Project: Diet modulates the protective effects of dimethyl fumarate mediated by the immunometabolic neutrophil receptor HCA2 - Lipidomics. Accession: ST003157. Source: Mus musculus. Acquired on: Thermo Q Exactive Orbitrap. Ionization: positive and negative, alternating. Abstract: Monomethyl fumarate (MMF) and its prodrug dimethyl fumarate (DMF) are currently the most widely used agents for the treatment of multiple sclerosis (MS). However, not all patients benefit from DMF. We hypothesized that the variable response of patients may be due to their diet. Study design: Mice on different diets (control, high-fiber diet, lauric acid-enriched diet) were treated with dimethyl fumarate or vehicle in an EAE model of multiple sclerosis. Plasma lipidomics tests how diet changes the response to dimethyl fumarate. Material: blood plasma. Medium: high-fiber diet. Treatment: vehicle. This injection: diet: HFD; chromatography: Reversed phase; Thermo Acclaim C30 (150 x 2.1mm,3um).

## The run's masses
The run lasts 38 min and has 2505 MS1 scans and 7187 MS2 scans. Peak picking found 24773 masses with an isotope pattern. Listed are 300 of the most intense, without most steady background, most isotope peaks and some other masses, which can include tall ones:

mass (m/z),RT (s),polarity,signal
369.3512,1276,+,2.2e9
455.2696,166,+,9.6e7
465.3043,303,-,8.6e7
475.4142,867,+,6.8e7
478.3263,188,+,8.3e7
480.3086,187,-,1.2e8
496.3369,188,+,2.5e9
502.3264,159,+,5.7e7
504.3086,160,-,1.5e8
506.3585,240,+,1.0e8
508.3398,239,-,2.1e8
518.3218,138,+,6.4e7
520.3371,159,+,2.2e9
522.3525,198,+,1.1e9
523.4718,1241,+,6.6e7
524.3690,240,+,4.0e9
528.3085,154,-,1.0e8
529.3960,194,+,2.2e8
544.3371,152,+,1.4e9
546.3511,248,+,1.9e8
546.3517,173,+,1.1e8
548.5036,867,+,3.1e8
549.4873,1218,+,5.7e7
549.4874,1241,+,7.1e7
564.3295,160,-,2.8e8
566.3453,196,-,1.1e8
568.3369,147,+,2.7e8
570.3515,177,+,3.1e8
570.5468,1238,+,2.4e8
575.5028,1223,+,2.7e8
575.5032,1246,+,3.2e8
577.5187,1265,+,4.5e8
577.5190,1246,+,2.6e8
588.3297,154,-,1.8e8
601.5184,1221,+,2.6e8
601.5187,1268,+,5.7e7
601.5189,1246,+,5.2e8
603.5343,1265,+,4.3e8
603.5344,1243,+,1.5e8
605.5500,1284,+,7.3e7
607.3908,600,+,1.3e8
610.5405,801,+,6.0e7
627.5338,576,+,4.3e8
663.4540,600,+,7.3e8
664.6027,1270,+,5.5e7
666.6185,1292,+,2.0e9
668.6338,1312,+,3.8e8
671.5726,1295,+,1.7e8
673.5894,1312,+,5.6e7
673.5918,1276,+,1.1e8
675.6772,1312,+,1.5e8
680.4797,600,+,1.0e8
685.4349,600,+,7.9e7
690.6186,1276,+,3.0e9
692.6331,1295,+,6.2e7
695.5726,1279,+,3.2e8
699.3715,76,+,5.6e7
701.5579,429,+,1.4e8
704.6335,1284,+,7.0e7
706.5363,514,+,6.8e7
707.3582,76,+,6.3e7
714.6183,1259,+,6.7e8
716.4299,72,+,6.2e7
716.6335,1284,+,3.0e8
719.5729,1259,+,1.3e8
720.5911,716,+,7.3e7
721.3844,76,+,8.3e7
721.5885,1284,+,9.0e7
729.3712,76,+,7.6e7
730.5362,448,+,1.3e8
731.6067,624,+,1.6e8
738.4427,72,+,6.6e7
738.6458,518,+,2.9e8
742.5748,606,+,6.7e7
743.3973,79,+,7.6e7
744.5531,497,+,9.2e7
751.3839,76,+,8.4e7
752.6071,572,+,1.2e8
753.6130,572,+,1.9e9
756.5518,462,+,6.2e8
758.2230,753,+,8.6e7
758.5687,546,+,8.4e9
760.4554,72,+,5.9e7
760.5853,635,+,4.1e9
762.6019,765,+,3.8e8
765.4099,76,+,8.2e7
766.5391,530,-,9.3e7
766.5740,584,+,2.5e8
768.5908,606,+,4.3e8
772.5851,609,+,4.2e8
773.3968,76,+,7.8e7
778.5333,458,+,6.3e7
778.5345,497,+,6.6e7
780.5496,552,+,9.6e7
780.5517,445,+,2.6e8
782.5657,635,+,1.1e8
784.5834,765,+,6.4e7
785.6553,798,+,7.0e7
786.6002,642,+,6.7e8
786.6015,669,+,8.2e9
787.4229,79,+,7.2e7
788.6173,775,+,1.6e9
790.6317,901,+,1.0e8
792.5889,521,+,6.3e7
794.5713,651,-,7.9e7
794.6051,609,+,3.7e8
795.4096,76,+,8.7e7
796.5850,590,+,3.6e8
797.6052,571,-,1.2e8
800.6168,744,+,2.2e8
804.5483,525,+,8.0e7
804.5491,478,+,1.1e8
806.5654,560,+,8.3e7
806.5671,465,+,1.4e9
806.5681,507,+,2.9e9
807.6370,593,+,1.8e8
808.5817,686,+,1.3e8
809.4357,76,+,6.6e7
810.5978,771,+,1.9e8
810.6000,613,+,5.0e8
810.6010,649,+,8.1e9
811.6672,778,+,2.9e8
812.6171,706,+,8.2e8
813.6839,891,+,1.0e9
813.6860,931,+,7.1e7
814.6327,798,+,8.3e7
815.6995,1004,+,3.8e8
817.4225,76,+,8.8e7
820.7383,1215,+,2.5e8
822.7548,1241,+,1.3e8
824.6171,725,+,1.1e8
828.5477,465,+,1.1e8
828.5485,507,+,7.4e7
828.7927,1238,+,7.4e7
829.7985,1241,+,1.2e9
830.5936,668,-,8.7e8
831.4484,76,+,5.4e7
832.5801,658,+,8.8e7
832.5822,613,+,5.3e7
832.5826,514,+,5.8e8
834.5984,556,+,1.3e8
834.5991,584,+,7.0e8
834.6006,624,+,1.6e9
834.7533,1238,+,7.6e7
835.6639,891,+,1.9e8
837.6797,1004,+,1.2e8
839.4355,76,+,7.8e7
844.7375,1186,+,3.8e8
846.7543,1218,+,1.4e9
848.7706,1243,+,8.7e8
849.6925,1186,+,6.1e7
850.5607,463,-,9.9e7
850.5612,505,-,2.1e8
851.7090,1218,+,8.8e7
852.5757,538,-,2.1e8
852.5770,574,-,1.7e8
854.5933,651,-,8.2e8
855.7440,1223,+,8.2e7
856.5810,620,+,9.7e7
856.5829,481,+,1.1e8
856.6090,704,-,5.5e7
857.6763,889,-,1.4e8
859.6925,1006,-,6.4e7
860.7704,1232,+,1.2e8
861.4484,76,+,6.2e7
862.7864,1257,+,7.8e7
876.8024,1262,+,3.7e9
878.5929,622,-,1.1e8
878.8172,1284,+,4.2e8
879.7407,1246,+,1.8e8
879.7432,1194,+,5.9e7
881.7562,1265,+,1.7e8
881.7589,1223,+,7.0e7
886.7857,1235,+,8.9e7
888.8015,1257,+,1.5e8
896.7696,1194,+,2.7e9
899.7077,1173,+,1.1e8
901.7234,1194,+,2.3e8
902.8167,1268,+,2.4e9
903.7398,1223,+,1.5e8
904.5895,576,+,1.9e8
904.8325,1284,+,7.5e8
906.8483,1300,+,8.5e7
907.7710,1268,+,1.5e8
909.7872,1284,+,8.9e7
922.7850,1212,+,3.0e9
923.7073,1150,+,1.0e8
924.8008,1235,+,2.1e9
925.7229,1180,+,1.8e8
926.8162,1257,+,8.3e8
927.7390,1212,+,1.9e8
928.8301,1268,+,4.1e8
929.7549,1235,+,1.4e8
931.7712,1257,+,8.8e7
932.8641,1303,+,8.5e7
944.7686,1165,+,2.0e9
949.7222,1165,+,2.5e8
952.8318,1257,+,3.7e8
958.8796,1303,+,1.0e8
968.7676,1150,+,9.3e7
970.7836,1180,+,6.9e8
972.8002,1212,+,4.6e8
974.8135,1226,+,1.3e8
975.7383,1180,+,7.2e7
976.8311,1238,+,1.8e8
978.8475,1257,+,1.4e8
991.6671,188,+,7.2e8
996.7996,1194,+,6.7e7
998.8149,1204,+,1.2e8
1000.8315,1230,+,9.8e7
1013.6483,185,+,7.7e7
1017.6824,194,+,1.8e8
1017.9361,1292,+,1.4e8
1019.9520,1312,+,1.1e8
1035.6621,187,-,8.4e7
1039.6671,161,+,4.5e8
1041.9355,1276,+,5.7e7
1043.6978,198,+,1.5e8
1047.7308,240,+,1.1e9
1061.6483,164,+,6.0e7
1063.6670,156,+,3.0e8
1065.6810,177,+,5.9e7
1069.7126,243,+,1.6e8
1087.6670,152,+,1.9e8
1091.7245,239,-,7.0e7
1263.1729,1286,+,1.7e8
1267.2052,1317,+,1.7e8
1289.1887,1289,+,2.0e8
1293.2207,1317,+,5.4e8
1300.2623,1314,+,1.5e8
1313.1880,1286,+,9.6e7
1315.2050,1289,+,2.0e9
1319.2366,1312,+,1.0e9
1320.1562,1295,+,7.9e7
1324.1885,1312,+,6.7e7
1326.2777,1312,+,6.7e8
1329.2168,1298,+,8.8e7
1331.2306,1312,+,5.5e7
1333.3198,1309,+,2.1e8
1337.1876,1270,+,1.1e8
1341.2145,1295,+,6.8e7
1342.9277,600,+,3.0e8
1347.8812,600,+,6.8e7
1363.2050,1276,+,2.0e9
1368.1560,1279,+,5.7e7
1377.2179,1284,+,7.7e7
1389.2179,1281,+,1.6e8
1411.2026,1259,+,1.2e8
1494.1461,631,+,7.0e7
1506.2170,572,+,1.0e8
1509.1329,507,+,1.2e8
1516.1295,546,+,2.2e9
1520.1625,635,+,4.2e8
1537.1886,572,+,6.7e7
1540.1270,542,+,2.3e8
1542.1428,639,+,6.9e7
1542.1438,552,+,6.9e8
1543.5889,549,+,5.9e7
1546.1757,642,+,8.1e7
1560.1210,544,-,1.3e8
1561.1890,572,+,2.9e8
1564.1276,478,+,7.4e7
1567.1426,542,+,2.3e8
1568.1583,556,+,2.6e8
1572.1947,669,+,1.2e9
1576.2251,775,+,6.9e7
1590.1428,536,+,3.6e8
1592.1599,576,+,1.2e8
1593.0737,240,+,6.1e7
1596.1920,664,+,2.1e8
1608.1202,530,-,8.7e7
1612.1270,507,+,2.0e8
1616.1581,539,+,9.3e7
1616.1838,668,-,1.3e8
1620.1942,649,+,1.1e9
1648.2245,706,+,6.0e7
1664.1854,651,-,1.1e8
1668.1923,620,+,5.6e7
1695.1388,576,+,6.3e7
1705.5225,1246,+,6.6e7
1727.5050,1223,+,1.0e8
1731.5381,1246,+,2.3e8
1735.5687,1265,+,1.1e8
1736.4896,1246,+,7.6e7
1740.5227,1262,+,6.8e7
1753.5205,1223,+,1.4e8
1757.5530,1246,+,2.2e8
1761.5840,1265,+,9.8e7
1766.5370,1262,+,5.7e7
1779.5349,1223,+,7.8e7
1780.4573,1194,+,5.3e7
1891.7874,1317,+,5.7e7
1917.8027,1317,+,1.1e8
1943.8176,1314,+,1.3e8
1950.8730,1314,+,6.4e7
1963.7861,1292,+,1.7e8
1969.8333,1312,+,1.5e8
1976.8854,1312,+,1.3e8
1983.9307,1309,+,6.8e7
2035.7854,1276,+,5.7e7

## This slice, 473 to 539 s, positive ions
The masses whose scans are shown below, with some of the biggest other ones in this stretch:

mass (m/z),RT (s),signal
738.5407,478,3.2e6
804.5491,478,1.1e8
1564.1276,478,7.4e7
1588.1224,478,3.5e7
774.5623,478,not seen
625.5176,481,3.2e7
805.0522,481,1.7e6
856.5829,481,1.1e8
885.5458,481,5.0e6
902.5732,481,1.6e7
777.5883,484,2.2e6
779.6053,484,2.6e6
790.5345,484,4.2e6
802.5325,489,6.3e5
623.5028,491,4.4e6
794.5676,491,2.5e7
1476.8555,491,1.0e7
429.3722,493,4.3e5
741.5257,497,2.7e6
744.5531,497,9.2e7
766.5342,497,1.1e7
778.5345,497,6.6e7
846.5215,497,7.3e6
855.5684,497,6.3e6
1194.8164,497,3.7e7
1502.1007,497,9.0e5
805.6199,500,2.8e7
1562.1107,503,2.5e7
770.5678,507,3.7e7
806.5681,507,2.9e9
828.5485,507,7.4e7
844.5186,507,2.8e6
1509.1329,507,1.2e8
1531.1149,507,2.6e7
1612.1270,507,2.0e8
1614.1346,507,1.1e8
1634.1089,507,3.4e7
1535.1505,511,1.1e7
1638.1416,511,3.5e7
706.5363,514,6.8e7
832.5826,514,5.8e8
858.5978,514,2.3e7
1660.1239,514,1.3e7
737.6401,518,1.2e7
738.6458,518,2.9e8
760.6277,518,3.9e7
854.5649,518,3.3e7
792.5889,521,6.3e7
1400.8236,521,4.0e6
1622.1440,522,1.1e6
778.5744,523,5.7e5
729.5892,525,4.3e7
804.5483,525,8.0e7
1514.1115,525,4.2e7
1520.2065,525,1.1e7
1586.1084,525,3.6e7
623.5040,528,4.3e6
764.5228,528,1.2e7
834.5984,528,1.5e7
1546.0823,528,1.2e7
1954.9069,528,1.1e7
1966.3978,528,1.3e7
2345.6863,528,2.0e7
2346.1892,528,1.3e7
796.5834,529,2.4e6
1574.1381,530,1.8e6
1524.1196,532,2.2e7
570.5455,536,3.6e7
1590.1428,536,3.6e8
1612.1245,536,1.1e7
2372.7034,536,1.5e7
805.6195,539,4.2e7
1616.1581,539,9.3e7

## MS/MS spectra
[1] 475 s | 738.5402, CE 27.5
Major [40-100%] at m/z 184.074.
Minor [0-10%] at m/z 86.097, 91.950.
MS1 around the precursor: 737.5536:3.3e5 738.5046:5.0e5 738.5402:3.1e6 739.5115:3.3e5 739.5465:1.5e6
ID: C42H77NO7P+; most likely C42H76NO7P as [M+H]+. No structure assigned. Estimated probability 0.97. Class: Glycerophospholipids.
Peak formulas, by exact mass: 86.097 C5H12N+; 184.074 C5H15NO4P+

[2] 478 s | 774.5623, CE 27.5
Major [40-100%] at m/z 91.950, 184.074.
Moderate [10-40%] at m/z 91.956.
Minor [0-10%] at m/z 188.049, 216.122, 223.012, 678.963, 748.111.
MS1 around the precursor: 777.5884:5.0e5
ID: Probably PC 34:2;O, C42H80NO9P, as [M+H]+. Estimated probability 0.80.
Peak formulas, by exact mass: 184.074 C5H15NO4P+; 216.122 C10H18NO4+

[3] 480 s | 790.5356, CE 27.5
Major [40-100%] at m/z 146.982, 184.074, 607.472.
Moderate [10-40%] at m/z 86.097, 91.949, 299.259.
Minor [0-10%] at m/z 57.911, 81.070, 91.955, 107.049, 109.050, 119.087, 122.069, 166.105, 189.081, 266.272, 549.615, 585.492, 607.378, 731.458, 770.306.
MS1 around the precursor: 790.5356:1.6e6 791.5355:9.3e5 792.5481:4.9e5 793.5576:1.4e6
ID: C43H78NNaO8P+; most likely C43H78NO8P as [M+Na]+. No structure assigned. Estimated probability 0.84. Class: Glycerophospholipids.
Peak formulas, by exact mass: 81.070 C6H9+; 86.097 C5H12N+; 146.982 C2H5NaO4P+; 299.259 C18H35O3+

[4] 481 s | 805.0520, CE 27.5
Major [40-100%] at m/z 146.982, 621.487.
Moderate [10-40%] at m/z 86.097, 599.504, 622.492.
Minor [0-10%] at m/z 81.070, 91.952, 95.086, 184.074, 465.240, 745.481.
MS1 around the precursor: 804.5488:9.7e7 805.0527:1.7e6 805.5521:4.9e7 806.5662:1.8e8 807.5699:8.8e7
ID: Fragments with one fitting formula: 95.086 C7H11+, 86.097 C5H12N+.

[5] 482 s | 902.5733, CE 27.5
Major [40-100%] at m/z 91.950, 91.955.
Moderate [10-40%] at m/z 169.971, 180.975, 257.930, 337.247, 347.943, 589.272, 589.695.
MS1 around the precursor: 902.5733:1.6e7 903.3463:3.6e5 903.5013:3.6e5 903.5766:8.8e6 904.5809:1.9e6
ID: Ion formula probably C47H85NO13P+. Another ion of the same compound would help confirm this. Much of the strong signal is not assigned to this ion.

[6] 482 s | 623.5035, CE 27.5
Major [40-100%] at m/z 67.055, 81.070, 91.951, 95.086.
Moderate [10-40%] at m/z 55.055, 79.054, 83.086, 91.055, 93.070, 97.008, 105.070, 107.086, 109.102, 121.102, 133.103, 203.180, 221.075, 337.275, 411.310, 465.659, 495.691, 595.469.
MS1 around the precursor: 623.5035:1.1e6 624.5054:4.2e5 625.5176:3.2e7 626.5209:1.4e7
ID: Composition C41H67O4+; not identified further. Estimated probability 0.97. Class: Glycerolipids. This scan alone may not settle the call.
Peak formulas, by exact mass: 55.055 C4H7+; 67.055 C5H7+; 79.054 C6H7+; 81.070 C6H9+; 83.086 C6H11+; 91.055 C7H7+; 93.070 C7H9+; 95.086 C7H11+; 105.070 C8H9+; 107.086 C8H11+; 109.102 C8H13+; 121.102 C9H13+; 133.103 C10H13+; 203.180 C15H23+; 337.275 C21H37O3+

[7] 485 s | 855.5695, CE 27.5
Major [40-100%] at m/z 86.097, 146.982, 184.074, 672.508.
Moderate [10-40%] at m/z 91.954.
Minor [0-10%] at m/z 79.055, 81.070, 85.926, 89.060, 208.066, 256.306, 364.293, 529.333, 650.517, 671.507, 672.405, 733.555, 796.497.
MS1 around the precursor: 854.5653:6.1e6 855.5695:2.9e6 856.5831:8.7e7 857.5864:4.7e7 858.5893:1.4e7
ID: Probably PC 40:7, C48H82NO8P, as [M+Na]+. What was isolated is the M+1 isotope of that ion. Estimated probability 0.83.

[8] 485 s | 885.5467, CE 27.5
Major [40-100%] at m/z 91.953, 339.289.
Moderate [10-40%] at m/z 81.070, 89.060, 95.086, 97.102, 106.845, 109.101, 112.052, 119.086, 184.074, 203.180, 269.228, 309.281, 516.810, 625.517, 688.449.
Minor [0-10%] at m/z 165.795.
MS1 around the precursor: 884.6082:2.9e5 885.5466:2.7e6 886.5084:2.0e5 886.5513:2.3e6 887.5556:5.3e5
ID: Ion formula probably C47H82O13P+. Estimated probability 0.66.
Peak formulas, by exact mass: 81.070 C6H9+; 95.086 C7H11+; 97.102 C7H13+; 109.101 C8H13+; 119.086 C9H11+; 203.180 C15H23+; 269.228 C20H29+; 309.281 C20H37O2+; 339.289 C21H39O3+; 688.449 C40H65O7P+•

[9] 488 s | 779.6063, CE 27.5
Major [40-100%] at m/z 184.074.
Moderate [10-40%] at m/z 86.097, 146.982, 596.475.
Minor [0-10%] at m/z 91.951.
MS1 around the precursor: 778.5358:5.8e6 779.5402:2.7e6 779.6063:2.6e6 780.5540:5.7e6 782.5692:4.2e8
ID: A weak lead: SM 40:5;O2, C45H83N2O6P, [M+H]+. Estimated probability 0.64. The spectrum may be mixed.
Peak formulas, by exact mass: 86.097 C5H12N+; 184.074 C5H15NO4P+

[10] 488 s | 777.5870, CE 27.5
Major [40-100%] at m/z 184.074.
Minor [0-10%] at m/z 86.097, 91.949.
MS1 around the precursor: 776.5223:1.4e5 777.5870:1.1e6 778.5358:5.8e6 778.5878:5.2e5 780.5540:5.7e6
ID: A weak lead: PC 34:1;O, C42H82NO9P, [M+H]+. What was isolated is the M+1 isotope of that ion. Estimated probability 0.53.

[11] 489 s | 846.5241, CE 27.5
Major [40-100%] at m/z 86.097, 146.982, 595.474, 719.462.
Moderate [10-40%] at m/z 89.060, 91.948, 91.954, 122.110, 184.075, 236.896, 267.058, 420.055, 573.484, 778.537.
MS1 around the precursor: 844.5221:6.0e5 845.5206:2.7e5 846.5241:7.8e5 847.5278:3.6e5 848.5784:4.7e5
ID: Fragments with one fitting formula: 89.060 C4H9O2+, 86.097 C5H12N+. Often a marker: 89.060 (polyethylene glycol unit); isomers are possible.

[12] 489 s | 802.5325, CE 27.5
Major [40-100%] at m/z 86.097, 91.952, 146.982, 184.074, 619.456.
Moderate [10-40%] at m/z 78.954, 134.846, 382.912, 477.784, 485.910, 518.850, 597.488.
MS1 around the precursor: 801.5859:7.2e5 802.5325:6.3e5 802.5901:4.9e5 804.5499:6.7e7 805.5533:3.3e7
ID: Ion formula probably C44H78NNaO8P+. Estimated probability 0.87. Class: Glycerophospholipids. This scan alone may not settle the call.
Peak formulas, by exact mass: 86.097 C5H12N+; 146.982 C2H5NaO4P+

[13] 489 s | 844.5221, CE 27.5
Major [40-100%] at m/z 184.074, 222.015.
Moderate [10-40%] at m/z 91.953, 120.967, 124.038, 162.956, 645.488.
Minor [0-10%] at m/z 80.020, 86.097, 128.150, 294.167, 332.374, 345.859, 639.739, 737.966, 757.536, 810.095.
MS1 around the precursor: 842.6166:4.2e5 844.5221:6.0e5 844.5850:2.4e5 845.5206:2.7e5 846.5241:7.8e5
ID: Ion formula probably C46H80KNO8P+. Another ion of the same compound would help confirm this.

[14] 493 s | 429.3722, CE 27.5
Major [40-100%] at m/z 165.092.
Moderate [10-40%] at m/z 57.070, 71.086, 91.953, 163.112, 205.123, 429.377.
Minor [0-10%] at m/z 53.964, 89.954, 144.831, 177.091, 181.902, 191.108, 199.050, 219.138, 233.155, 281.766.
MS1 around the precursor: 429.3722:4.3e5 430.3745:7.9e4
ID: Ion formula probably C29H49O2+. Estimated probability 0.81. Class: Prenol lipids.
Peak formulas, by exact mass: 57.070 C4H9+; 71.086 C5H11+; 163.112 C11H15O+; 165.092 C10H13O2+; 177.091 C11H13O2+; 191.108 C12H15O2+; 205.123 C13H17O2+; 219.138 C14H19O2+; 233.155 C15H21O2+; 429.377 precursor
Possible structures (probability): Cc1c(C)c2c(c(C)c1O)CCC(C)(C=CCC(C)CCCC(C)CCCC(C)C)O2 as [M+H]+: 0.20; 13-hydroxy-alpha-tocopherol, Cc1c(C)c2c(c(C)c1O)CCC(C)(CCCC(C)CCCC(C)CCCC(C)CO)O2 as [M+H-H2O]+: 0.04; Cc1c(C)c2c(c(C)c1O)CCC(C)(CCCC(C)CCCC(C)CCCC(C)(C)O)O2 as [M+H-H2O]+: 0.03; Cc1c(C)c2c(c(C)c1O)CCC(C)(CCCC(C)CCCC(C)CCC1CC1C)O2 as [M+H]+: 0.03; none of these: 0.70

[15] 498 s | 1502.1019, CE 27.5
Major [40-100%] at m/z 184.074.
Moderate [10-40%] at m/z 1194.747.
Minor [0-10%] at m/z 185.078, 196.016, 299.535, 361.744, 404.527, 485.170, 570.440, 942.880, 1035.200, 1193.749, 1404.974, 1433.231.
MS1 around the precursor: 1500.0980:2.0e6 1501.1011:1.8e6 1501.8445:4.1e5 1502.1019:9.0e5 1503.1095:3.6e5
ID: Probably PC O-34:4, C42H78NO7P, as [2M+Na]+. Another ion of the same compound would help confirm this. Estimated probability 0.79.
Peak formulas, by exact mass: 1193.749 C62H112N2NaO14P2+

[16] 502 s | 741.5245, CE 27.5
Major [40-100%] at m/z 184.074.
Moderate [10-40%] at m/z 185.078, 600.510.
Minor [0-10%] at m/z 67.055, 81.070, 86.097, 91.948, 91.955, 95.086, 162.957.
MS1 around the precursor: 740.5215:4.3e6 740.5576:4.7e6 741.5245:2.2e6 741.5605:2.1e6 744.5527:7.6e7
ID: Composition C41H75NO8P+; not identified further. Estimated probability 0.98. Class: Glycerophospholipids. What was isolated is the M+1 isotope of that ion.

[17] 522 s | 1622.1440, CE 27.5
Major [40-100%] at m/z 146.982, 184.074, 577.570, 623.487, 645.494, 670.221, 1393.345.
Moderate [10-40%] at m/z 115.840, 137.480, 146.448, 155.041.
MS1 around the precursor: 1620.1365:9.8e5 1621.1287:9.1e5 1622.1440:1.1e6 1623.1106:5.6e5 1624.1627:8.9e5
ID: Ion formula probably C88H164N2NaO18P2+. Another ion of the same compound would help confirm this. Much of the strong signal is not assigned to this ion.

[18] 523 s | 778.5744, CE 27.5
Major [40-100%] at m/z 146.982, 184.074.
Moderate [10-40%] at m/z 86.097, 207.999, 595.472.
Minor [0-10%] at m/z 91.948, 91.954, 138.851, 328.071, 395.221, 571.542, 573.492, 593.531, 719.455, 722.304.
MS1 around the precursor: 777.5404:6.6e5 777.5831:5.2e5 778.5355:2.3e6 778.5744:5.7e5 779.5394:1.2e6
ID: Ion formula probably C45H81NO7P+. The spectrum may be mixed.
Peak formulas, by exact mass: 86.097 C5H12N+; 184.074 C5H15NO4P+; 573.492 C37H65O4+

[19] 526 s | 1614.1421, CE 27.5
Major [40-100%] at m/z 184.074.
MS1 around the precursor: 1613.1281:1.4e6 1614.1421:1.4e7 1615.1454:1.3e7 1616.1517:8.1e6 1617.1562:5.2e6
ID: Ion formula probably C90H164N2NaO16P2+.

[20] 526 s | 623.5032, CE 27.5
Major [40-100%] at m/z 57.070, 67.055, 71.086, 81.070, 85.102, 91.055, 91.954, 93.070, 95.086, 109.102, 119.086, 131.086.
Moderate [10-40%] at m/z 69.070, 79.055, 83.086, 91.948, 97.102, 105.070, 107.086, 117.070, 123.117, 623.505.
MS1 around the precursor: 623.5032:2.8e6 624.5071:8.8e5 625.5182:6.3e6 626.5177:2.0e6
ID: Ion formula probably C41H67O4+.
Peak formulas, by exact mass: 57.070 C4H9+; 67.055 C5H7+; 69.070 C5H9+; 71.086 C5H11+; 79.055 C6H7+; 81.070 C6H9+; 83.086 C6H11+; 85.102 C6H13+; 91.055 C7H7+; 93.070 C7H9+; 95.086 C7H11+; 97.102 C7H13+; 105.070 C8H9+; 107.086 C8H11+; 109.102 C8H13+; 117.070 C9H9+; 119.086 C9H11+; 123.117 C9H15+; 131.086 C10H11+; 623.505 precursor

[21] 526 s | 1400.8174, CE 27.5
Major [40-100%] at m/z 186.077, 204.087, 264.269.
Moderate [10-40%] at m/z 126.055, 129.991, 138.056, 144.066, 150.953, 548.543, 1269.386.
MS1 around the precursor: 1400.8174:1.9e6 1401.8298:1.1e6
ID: Tentatively CCCCCCCCCCCCCC=CC(O)C(COC1OC(CO)C(OC2OC(CO)C(OC3OC(CO)C(O)C(O)C3NC(C)=O)C(OC3(C(=O)O)CC(O)C(NC(=O)CO)C(C(O)C(O)CO)O3)C2O)C(O)C1O)NC(=O)CCCCCCCCCCCCCCCCC or a related isomer (C67H121N3O27, [M+H]+). Estimated probability 0.53. Class: Sphingolipids.
Peak formulas, by exact mass: 126.055 C6H8NO2+; 129.991 C4H2O5+•; 138.056 C7H8NO2+; 144.066 C6H10NO3+; 186.077 C8H12NO4+; 204.087 C8H14NO5+; 264.269 C18H34N+
Possible structures for C67H121N3O27 [M+H]+ (probability): CCCCCCCCCCCCCC=CC(O)C(COC1OC(CO)C(OC2OC(CO)C(OC3OC(CO)C(O)C(O)C3NC(C)=O)C(OC3(C(=O)O)CC(O)C(NC(=O)CO)C(C(O)C(O)CO)O3)C2O)C(O)C1O)NC(=O)CCCCCCCCCCCCCCCCC: 0.35; GM2 t18:0/18:1, CCCCCCCCCCCC=CCCCCC(=O)NC(COC1OC(CO)C(OC2OC(CO)C(OC3OC(CO)C(O)C(O)C3NC(C)=O)C(OC3(C(=O)O)CC(O)C(NC(C)=O)C(C(O)C(O)CO)O3)C2O)C(O)C1O)C(O)C(O)CCCCCCCCCCCCCC: 0.21; none of these: 0.44

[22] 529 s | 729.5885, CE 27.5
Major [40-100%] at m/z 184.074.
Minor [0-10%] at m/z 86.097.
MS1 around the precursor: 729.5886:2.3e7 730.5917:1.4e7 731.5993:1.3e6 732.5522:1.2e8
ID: Lipid SM 36:2;O2 (C41H81N2O6P, [M+H]+); chains and positions are not fixed. Estimated probability 0.97.
Peak formulas, by exact mass: 184.074 C5H15NO4P+

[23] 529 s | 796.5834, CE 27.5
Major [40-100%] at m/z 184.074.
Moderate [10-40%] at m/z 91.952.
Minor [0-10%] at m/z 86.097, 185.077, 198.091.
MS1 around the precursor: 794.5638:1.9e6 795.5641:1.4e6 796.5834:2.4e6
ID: Ion formula probably C45H83NO8P+. Estimated probability 0.88. Class: Glycerophospholipids.
Peak formulas, by exact mass: 86.097 C5H12N+; 184.074 C5H15NO4P+

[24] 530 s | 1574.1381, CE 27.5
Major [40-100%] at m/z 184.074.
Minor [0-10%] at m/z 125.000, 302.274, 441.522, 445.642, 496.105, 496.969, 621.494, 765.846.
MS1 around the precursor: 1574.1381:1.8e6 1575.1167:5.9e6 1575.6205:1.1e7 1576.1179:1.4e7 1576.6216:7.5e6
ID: A weak lead: PC 34:1;O, C42H82NO9P, [2M+Na]+. Another ion of the same compound would help confirm this. Estimated probability 0.68.

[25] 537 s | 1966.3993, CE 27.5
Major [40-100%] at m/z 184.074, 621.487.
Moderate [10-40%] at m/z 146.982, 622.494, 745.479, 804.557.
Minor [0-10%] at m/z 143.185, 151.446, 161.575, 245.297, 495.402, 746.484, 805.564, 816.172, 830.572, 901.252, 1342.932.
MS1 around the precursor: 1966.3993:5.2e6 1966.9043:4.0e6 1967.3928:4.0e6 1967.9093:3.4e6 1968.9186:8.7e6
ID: Reads as multiply charged ion. Another ion of the same compound would help confirm this. Estimated probability 0.90.

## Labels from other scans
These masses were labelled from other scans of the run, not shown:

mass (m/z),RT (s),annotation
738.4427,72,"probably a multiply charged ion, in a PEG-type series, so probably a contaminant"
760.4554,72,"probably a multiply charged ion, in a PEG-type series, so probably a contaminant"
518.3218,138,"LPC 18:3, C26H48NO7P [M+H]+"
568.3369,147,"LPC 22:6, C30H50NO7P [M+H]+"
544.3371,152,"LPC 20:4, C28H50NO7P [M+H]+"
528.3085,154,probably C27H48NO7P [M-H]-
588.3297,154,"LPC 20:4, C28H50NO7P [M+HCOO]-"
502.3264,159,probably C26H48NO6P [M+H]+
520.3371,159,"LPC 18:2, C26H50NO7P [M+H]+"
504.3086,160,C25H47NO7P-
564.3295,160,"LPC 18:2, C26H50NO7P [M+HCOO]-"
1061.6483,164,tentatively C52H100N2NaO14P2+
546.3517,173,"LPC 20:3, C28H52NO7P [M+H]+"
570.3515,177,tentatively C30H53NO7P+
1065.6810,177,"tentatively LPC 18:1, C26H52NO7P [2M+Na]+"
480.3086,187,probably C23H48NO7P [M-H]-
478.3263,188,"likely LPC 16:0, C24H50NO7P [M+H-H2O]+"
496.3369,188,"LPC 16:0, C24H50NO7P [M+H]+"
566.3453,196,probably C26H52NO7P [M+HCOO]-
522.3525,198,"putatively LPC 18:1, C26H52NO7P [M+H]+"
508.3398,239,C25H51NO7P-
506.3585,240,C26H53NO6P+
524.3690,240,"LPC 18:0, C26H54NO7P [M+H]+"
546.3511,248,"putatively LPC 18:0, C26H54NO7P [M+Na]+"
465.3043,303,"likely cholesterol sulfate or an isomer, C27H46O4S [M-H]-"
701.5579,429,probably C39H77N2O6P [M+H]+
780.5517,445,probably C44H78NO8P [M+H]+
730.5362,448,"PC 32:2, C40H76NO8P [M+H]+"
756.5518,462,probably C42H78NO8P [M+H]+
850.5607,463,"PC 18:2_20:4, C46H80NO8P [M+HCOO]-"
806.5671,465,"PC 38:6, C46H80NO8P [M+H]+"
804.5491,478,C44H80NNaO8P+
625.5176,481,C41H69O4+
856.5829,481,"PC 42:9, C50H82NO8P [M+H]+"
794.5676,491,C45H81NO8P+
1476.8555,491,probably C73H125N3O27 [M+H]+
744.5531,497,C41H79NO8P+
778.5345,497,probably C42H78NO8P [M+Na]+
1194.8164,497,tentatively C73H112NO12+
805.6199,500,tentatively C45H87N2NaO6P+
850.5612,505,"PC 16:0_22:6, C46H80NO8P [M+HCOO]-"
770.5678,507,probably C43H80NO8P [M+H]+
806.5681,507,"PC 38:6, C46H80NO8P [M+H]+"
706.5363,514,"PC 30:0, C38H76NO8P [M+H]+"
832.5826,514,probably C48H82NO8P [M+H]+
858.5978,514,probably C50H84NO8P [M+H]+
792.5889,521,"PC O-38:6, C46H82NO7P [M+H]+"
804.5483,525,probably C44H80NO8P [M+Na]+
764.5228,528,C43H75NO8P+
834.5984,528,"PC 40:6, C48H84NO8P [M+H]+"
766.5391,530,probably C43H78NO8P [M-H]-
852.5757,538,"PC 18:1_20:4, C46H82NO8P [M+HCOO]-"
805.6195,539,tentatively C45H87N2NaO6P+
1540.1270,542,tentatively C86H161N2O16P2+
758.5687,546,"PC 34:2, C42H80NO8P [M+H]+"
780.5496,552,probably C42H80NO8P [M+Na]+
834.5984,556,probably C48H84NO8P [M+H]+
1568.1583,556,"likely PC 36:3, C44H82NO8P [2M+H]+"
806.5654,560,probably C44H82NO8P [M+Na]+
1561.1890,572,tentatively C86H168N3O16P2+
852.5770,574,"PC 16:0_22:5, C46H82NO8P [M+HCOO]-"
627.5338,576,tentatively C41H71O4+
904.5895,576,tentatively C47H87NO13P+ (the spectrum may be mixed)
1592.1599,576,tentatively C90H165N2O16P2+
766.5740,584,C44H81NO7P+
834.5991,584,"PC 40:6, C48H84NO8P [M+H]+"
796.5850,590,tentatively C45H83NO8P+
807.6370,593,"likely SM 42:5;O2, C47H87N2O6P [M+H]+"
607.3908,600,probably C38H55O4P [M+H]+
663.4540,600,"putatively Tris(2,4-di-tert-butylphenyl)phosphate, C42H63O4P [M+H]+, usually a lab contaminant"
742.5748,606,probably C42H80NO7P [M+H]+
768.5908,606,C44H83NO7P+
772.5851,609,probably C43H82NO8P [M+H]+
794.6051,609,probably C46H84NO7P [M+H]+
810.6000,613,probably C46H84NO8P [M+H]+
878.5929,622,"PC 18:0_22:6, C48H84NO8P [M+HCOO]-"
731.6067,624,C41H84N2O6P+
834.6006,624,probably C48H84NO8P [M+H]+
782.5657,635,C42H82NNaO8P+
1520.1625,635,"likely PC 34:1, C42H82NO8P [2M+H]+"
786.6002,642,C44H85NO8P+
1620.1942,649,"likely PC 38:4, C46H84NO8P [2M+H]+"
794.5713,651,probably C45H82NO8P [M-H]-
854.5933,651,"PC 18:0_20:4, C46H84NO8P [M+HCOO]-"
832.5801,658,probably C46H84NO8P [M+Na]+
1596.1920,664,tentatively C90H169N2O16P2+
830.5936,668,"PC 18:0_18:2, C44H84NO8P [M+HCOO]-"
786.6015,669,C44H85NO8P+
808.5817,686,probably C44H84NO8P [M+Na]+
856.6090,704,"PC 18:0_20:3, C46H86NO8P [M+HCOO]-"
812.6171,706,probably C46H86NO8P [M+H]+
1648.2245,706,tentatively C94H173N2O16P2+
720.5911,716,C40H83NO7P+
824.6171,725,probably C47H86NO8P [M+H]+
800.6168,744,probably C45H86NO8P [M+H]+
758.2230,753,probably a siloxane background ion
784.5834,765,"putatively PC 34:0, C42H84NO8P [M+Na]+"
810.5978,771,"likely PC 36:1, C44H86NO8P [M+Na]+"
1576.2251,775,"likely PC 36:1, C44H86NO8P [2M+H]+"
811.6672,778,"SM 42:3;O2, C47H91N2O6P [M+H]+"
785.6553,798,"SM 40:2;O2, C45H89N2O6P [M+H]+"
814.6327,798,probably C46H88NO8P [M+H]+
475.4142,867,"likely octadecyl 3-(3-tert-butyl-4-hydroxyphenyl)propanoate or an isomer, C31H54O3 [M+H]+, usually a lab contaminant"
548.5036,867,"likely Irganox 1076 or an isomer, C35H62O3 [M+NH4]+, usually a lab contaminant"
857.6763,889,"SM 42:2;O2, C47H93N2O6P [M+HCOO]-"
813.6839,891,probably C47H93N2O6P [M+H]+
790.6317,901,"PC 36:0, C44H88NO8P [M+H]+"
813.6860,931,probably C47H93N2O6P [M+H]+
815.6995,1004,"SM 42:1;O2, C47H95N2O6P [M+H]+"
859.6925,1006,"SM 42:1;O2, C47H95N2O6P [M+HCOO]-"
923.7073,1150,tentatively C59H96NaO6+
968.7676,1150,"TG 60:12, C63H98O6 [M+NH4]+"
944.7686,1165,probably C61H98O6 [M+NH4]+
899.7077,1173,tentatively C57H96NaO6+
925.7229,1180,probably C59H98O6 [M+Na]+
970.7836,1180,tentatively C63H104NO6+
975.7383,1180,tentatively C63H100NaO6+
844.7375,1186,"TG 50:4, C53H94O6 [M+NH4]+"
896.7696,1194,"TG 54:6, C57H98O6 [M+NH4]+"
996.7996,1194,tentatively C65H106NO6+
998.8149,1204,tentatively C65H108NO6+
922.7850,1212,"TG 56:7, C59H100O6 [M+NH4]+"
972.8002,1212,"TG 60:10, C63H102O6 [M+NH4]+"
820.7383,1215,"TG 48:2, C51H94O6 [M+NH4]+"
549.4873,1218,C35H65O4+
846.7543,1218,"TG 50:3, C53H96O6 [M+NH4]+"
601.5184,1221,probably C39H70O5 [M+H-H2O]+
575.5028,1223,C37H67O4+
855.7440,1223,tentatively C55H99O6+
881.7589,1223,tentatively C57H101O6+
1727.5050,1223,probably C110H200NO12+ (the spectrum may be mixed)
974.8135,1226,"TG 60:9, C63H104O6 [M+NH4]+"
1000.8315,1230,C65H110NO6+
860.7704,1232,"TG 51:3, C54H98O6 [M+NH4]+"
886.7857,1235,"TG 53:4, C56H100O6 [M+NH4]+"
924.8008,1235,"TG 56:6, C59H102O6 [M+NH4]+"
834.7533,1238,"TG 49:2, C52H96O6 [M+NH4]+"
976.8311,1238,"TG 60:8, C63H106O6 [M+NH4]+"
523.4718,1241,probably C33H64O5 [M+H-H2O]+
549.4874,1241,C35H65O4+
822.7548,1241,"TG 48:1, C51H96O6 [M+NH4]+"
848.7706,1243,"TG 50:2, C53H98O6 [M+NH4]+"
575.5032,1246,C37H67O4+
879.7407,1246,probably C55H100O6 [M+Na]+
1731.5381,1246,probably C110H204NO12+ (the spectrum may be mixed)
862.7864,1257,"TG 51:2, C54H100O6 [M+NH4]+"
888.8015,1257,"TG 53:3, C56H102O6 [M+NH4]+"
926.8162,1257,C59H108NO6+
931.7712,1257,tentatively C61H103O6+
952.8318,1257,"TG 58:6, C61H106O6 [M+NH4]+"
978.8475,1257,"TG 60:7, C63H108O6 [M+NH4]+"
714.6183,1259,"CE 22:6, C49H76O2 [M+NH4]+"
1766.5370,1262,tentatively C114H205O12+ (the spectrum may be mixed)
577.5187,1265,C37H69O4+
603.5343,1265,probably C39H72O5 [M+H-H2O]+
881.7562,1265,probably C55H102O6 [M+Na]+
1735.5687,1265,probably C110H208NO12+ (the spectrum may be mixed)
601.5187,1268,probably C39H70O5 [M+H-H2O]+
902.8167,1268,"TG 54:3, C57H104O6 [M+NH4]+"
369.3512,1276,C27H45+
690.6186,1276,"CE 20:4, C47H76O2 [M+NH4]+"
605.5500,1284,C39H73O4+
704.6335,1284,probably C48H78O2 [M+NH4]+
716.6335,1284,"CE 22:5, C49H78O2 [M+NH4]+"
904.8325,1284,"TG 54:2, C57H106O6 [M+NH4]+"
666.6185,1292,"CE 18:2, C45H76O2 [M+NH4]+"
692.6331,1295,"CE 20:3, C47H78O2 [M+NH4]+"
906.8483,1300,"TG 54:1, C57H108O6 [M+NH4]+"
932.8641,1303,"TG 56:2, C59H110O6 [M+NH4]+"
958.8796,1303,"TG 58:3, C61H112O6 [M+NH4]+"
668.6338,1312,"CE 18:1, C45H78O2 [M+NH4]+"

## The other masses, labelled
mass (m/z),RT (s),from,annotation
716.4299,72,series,"probably an ethoxylated polymer, one of a series 44.026 Da apart in neutral mass"
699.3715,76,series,"probably an ethoxylated polymer, one of a series 44.026 Da apart in neutral mass"
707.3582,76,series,"probably an ethoxylated polymer, one of a series 44.026 Da apart in neutral mass"
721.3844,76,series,"probably an ethoxylated polymer, one of a series 44.026 Da apart in neutral mass"
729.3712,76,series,"probably an ethoxylated polymer, one of a series 44.026 Da apart in neutral mass"
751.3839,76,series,"probably an ethoxylated polymer, one of a series 44.026 Da apart in neutral mass"
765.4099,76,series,"probably an ethoxylated polymer, one of a series 44.026 Da apart in neutral mass"
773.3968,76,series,"probably an ethoxylated polymer, one of a series 44.026 Da apart in neutral mass"
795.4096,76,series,"probably an ethoxylated polymer, one of a series 44.026 Da apart in neutral mass"
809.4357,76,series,"probably an ethoxylated polymer, one of a series 44.026 Da apart in neutral mass"
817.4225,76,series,"probably an ethoxylated polymer, one of a series 44.026 Da apart in neutral mass"
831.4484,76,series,"probably an ethoxylated polymer, one of a series 44.026 Da apart in neutral mass"
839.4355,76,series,"probably an ethoxylated polymer, one of a series 44.026 Da apart in neutral mass"
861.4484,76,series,"probably an ethoxylated polymer, one of a series 44.026 Da apart in neutral mass"
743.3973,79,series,"probably an ethoxylated polymer, one of a series 44.026 Da apart in neutral mass"
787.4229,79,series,"probably an ethoxylated polymer, one of a series 44.026 Da apart in neutral mass"
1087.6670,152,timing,probably [2M+H]+ of the molecule that gives 544.3371 (LPC 20:4)
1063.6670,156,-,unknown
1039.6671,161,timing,probably [2M+H]+ of the molecule that gives 520.3371 (LPC 18:2)
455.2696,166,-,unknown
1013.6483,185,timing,probably [2M+Na]+ of the molecule that gives 496.3369 (LPC 16:0)
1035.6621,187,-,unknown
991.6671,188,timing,probably [2M+H]+ of the molecule that gives 496.3369 (LPC 16:0)
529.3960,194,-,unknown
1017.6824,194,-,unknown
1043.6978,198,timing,probably [2M+H]+ of the molecule that gives 522.3525 (putatively LPC 18:1)
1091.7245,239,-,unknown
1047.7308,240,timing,probably [2M+H]+ of the molecule that gives 524.3690 (LPC 18:0)
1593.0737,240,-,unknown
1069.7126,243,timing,probably [2M+Na]+ of the molecule that gives 524.3690 (LPC 18:0)
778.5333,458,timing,probably [M+Na]+ of the molecule that gives 756.5518 (C42H78NO8P)
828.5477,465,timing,probably [M+Na]+ of the molecule that gives 806.5671 (PC 38:6)
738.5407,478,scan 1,probably C42H76NO7P [M+H]+
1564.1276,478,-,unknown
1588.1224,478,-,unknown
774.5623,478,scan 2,"likely PC 34:2;O, C42H80NO9P [M+H]+ (not in the survey scan, so doubtful)"
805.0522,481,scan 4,unknown
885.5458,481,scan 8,tentatively C47H82O13P+
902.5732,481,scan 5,tentatively C47H85NO13P+ (the spectrum may be mixed)
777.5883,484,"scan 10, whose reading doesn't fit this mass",unknown
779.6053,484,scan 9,"tentatively SM 40:5;O2, C45H83N2O6P [M+H]+ (the spectrum may be mixed)"
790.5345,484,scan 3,probably C43H78NO8P [M+Na]+
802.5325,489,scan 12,tentatively C44H78NNaO8P+
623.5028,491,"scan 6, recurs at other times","probably C41H67O4+ (perhaps background, or a peak's tail)"
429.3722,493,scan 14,tentatively C29H49O2+
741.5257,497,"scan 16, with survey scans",probably an isotope peak of 740.5223
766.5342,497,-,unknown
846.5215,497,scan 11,unknown
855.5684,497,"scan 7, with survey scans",probably an isotope peak of 854.5654
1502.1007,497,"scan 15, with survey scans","probably an isotope peak of 1500.0968, and not the ion that its scan alone suggests"
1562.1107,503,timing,probably [2M+Na]+ of the molecule that gives 770.5678 (C43H80NO8P)
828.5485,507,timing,probably [M+Na]+ of the molecule that gives 806.5681 (PC 38:6)
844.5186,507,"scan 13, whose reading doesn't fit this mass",unknown
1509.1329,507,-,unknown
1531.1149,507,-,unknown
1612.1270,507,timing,probably [2M+H]+ of the molecule that gives 806.5681 (PC 38:6)
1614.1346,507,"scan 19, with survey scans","probably an isotope peak of 1612.1270, and not the ion that its scan alone suggests"
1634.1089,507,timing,probably [2M+Na]+ of the molecule that gives 806.5681 (PC 38:6)
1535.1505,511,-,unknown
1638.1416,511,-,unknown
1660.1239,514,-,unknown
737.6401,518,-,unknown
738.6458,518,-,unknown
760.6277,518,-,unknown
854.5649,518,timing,probably [M+Na]+ of the molecule that gives 832.5826 (C48H82NO8P)
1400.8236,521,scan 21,"tentatively CCCCCCCCCCCCCC=CC(O)C(COC1OC(CO)C(OC2OC(CO)C(OC3OC(CO)C(O)C(O)C3NC(C)=O)C(OC3(C(=O)O)CC(O)C(NC(=O)CO)C(C(O)C(O)CO)O3)C2O)C(O)C1O)NC(=O)CCCCCCCCCCCCCCCCC or an isomer, C67H121N3O27 [M+H]+"
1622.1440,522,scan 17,tentatively C88H164N2NaO18P2+ (the spectrum may be mixed)
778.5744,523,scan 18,tentatively C45H81NO7P+ (the spectrum may be mixed)
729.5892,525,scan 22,"SM 36:2;O2, C41H81N2O6P [M+H]+"
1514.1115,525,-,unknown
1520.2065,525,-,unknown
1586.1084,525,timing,probably [2M+Na]+ of the molecule that gives 804.5483 (C44H80NO8P)
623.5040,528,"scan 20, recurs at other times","tentatively C41H67O4+ (perhaps background, or a peak's tail)"
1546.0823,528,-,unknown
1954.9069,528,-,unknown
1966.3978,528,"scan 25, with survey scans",probably an isotope peak of 1965.8970
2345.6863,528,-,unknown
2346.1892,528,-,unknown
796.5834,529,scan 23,tentatively C45H83NO8P+
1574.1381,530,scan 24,"tentatively PC 34:1;O, C42H82NO9P [2M+Na]+"
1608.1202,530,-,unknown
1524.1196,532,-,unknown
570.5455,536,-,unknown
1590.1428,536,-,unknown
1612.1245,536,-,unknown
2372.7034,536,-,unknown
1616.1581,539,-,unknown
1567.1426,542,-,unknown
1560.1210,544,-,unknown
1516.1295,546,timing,probably [2M+H]+ of the molecule that gives 758.5687 (PC 34:2)
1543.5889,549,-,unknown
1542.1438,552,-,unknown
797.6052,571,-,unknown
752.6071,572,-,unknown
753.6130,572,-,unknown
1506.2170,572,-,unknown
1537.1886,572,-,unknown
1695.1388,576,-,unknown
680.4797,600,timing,"probably [M+NH4]+ of the molecule that gives 663.4540 (putatively Tris(2,4-di-tert-butylphenyl)phosphate), usually a lab contaminant"
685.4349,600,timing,"probably [M+Na]+ of the molecule that gives 663.4540 (putatively Tris(2,4-di-tert-butylphenyl)phosphate), usually a lab contaminant"
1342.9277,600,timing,"probably [2M+NH4]+ of the molecule that gives 663.4540 (putatively Tris(2,4-di-tert-butylphenyl)phosphate), usually a lab contaminant"
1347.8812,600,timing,"probably [2M+Na]+ of the molecule that gives 663.4540 (putatively Tris(2,4-di-tert-butylphenyl)phosphate), usually a lab contaminant"
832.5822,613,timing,probably [M+Na]+ of the molecule that gives 810.6000 (C46H84NO8P)
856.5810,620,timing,probably [M+Na]+ of the molecule that gives 834.6006 (C48H84NO8P)
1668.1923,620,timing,probably [2M+H]+ of the molecule that gives 834.6006 (C48H84NO8P)
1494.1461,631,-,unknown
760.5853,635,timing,probably [M+H]+ of the molecule that gives 1520.1625 (likely PC 34:1)
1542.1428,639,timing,probably [2M+Na]+ of the molecule that gives 1520.1625 (likely PC 34:1)
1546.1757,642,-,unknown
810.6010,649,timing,probably [M+H]+ of the molecule that gives 1620.1942 (likely PC 38:4)
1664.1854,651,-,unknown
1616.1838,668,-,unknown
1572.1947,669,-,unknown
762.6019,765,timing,probably [M+H]+ of the molecule that gives 784.5834 (putatively PC 34:0)
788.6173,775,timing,probably [M+H]+ of the molecule that gives 810.5978 (likely PC 36:1)
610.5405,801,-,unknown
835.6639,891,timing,probably [M+Na]+ of the molecule that gives 813.6839 (C47H93N2O6P)
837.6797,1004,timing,probably [M+Na]+ of the molecule that gives 815.6995 (SM 42:1;O2)
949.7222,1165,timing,probably [M+Na]+ of the molecule that gives 944.7686 (C61H98O6)
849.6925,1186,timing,probably [M+Na]+ of the molecule that gives 844.7375 (TG 50:4)
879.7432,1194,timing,probably [M+H]+ of the molecule that gives 896.7696 (TG 54:6)
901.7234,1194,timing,probably [M+Na]+ of the molecule that gives 896.7696 (TG 54:6)
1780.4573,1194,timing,probably [2M+Na]+ of the molecule that gives 896.7696 (TG 54:6)
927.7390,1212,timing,probably [M+Na]+ of the molecule that gives 922.7850 (TG 56:7)
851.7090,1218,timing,probably [M+Na]+ of the molecule that gives 846.7543 (TG 50:3)
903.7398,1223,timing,probably [M+Na]+ of the molecule that gives 881.7589 (tentatively C57H100O6)
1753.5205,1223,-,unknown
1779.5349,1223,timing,probably [2M+NH4]+ of the molecule that gives 881.7589 (tentatively C57H100O6)
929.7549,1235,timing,probably [M+Na]+ of the molecule that gives 924.8008 (TG 56:6)
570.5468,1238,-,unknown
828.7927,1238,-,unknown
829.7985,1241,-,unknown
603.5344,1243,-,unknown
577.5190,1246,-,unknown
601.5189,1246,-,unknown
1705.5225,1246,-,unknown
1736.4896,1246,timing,probably [2M+Na]+ of the molecule that gives 879.7407 (C55H100O6)
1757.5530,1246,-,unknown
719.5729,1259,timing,probably [M+Na]+ of the molecule that gives 714.6183 (CE 22:6)
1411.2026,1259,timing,probably [2M+NH4]+ of the molecule that gives 714.6183 (CE 22:6)
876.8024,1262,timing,probably [M+NH4]+ of the molecule that gives 881.7562 (C55H102O6)
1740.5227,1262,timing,probably [2M+Na]+ of the molecule that gives 881.7562 (C55H102O6)
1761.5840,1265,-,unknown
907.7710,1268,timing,probably [M+Na]+ of the molecule that gives 902.8167 (TG 54:3)
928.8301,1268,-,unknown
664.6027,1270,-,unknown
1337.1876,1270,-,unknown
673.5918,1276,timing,probably [M+H]+ of the molecule that gives 690.6186 (CE 20:4)
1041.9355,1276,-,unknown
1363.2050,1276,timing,probably [2M+NH4]+ of the molecule that gives 690.6186 (CE 20:4)
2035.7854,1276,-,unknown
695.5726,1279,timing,probably [M+Na]+ of the molecule that gives 690.6186 (CE 20:4)
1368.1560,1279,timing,probably [2M+Na]+ of the molecule that gives 690.6186 (CE 20:4)
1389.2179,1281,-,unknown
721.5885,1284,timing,probably [M+Na]+ of the molecule that gives 716.6335 (CE 22:5)
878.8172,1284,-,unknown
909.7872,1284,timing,probably [M+Na]+ of the molecule that gives 904.8325 (TG 54:2)
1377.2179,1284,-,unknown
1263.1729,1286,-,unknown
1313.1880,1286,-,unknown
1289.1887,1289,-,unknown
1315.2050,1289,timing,probably [2M+NH4]+ of the molecule that gives 666.6185 (CE 18:2)
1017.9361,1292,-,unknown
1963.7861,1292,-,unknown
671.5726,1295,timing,probably [M+Na]+ of the molecule that gives 666.6185 (CE 18:2)
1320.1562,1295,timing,probably [2M+Na]+ of the molecule that gives 666.6185 (CE 18:2)
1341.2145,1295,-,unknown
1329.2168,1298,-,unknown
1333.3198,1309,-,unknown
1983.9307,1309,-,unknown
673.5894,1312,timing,probably [M+Na]+ of the molecule that gives 668.6338 (CE 18:1)
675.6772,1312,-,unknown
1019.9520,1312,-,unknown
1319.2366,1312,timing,probably [2M+NH4]+ of the molecule that gives 668.6338 (CE 18:1)
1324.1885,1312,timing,probably [2M+Na]+ of the molecule that gives 668.6338 (CE 18:1)
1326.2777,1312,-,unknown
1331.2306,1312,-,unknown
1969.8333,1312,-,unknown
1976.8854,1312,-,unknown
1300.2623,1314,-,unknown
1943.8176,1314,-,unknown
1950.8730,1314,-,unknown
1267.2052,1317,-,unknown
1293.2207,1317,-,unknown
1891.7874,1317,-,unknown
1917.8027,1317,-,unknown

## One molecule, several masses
- At 152 s, 2 masses probably come from one molecule, LPC 20:4 (C28H50NO7P): 544.3371 [M+H]+ and 1087.6670 [2M+H]+.
- At 159 s, 2 masses probably come from one molecule, LPC 18:2 (C26H50NO7P): 520.3371 [M+H]+ and 1039.6671 [2M+H]+.
- At 188 s, 3 masses probably come from one molecule, LPC 16:0 (C24H50NO7P): 496.3369 [M+H]+, 991.6671 [2M+H]+ and 1013.6483 [2M+Na]+.
- At 198 s, 2 masses probably come from one molecule, putatively LPC 18:1 (C26H52NO7P): 522.3525 [M+H]+ and 1043.6978 [2M+H]+.
- At 240 s, 3 masses probably come from one molecule, LPC 18:0 (C26H54NO7P): 524.3690 [M+H]+, 1047.7308 [2M+H]+ and 1069.7126 [2M+Na]+.
- At 462 s, 2 masses probably come from one molecule, C42H78NO8P: 756.5518 [M+H]+ and 778.5333 [M+Na]+.
- At 465 s, 2 masses probably come from one molecule, PC 38:6 (C46H80NO8P): 806.5671 [M+H]+ and 828.5477 [M+Na]+.
- At 507 s, 4 masses probably come from one molecule, PC 38:6 (C46H80NO8P): 806.5681 [M+H]+, 828.5485 [M+Na]+, 1612.1270 [2M+H]+ and 1634.1089 [2M+Na]+.
- At 507 s, 2 masses probably come from one molecule, C43H80NO8P: 770.5678 [M+H]+ and 1562.1107 [2M+Na]+.
- At 514 s, 2 masses probably come from one molecule, C48H82NO8P: 832.5826 [M+H]+ and 854.5649 [M+Na]+.
- At 525 s, 2 masses probably come from one molecule, C44H80NO8P: 804.5483 [M+Na]+ and 1586.1084 [2M+Na]+.
- At 546 s, 2 masses probably come from one molecule, PC 34:2 (C42H80NO8P): 758.5687 [M+H]+ and 1516.1295 [2M+H]+.
- At 600 s, 5 masses probably come from one molecule, putatively Tris(2,4-di-tert-butylphenyl)phosphate (C42H63O4P), usually a lab contaminant: 663.4540 [M+H]+, 685.4349 [M+Na]+, 680.4797 [M+NH4]+, 1347.8812 [2M+Na]+ and 1342.9277 [2M+NH4]+.
- At 613 s, 2 masses probably come from one molecule, C46H84NO8P: 810.6000 [M+H]+ and 832.5822 [M+Na]+.
- At 624 s, 3 masses probably come from one molecule, C48H84NO8P: 834.6006 [M+H]+, 856.5810 [M+Na]+ and 1668.1923 [2M+H]+.
- At 635 s, 3 masses probably come from one molecule, likely PC 34:1 (C42H82NO8P): 1520.1625 [2M+H]+, 760.5853 [M+H]+ and 1542.1428 [2M+Na]+.
- At 649 s, 2 masses probably come from one molecule, likely PC 38:4 (C46H84NO8P): 1620.1942 [2M+H]+ and 810.6010 [M+H]+.
- At 765 s, 2 masses probably come from one molecule, putatively PC 34:0 (C42H84NO8P): 784.5834 [M+Na]+ and 762.6019 [M+H]+.
- At 771 s, 2 masses probably come from one molecule, likely PC 36:1 (C44H86NO8P): 810.5978 [M+Na]+ and 788.6173 [M+H]+.
- At 891 s, 2 masses probably come from one molecule, C47H93N2O6P: 813.6839 [M+H]+ and 835.6639 [M+Na]+.
- At 1004 s, 2 masses probably come from one molecule, SM 42:1;O2 (C47H95N2O6P): 815.6995 [M+H]+ and 837.6797 [M+Na]+.
- At 1165 s, 2 masses probably come from one molecule, C61H98O6: 944.7686 [M+NH4]+ and 949.7222 [M+Na]+.
- At 1186 s, 2 masses probably come from one molecule, TG 50:4 (C53H94O6): 844.7375 [M+NH4]+ and 849.6925 [M+Na]+.
- At 1194 s, 4 masses probably come from one molecule, TG 54:6 (C57H98O6): 896.7696 [M+NH4]+, 879.7432 [M+H]+, 901.7234 [M+Na]+ and 1780.4573 [2M+Na]+.
- At 1212 s, 2 masses probably come from one molecule, TG 56:7 (C59H100O6): 922.7850 [M+NH4]+ and 927.7390 [M+Na]+.
- At 1218 s, 2 masses probably come from one molecule, TG 50:3 (C53H96O6): 846.7543 [M+NH4]+ and 851.7090 [M+Na]+.
- At 1223 s, 3 masses probably come from one molecule, C57H100O6: 881.7589 [M+H]+, 903.7398 [M+Na]+ and 1779.5349 [2M+NH4]+.
- At 1235 s, 2 masses probably come from one molecule, TG 56:6 (C59H102O6): 924.8008 [M+NH4]+ and 929.7549 [M+Na]+.
- At 1246 s, 2 masses probably come from one molecule, C55H100O6: 879.7407 [M+Na]+ and 1736.4896 [2M+Na]+.
- At 1259 s, 3 masses probably come from one molecule, CE 22:6 (C49H76O2): 714.6183 [M+NH4]+, 719.5729 [M+Na]+ and 1411.2026 [2M+NH4]+.
- At 1265 s, 3 masses probably come from one molecule, C55H102O6: 881.7562 [M+Na]+, 876.8024 [M+NH4]+ and 1740.5227 [2M+Na]+.
- At 1268 s, 2 masses probably come from one molecule, TG 54:3 (C57H104O6): 902.8167 [M+NH4]+ and 907.7710 [M+Na]+.
- At 1276 s, 5 masses probably come from one molecule, CE 20:4 (C47H76O2): 690.6186 [M+NH4]+, 673.5918 [M+H]+, 695.5726 [M+Na]+, 1368.1560 [2M+Na]+ and 1363.2050 [2M+NH4]+.
- At 1284 s, 2 masses probably come from one molecule, TG 54:2 (C57H106O6): 904.8325 [M+NH4]+ and 909.7872 [M+Na]+.
- At 1284 s, 2 masses probably come from one molecule, CE 22:5 (C49H78O2): 716.6335 [M+NH4]+ and 721.5885 [M+Na]+.
- At 1292 s, 4 masses probably come from one molecule, CE 18:2 (C45H76O2): 666.6185 [M+NH4]+, 671.5726 [M+Na]+, 1320.1562 [2M+Na]+ and 1315.2050 [2M+NH4]+.
- At 1312 s, 4 masses probably come from one molecule, CE 18:1 (C45H78O2): 668.6338 [M+NH4]+, 673.5894 [M+Na]+, 1324.1885 [2M+Na]+ and 1319.2366 [2M+NH4]+.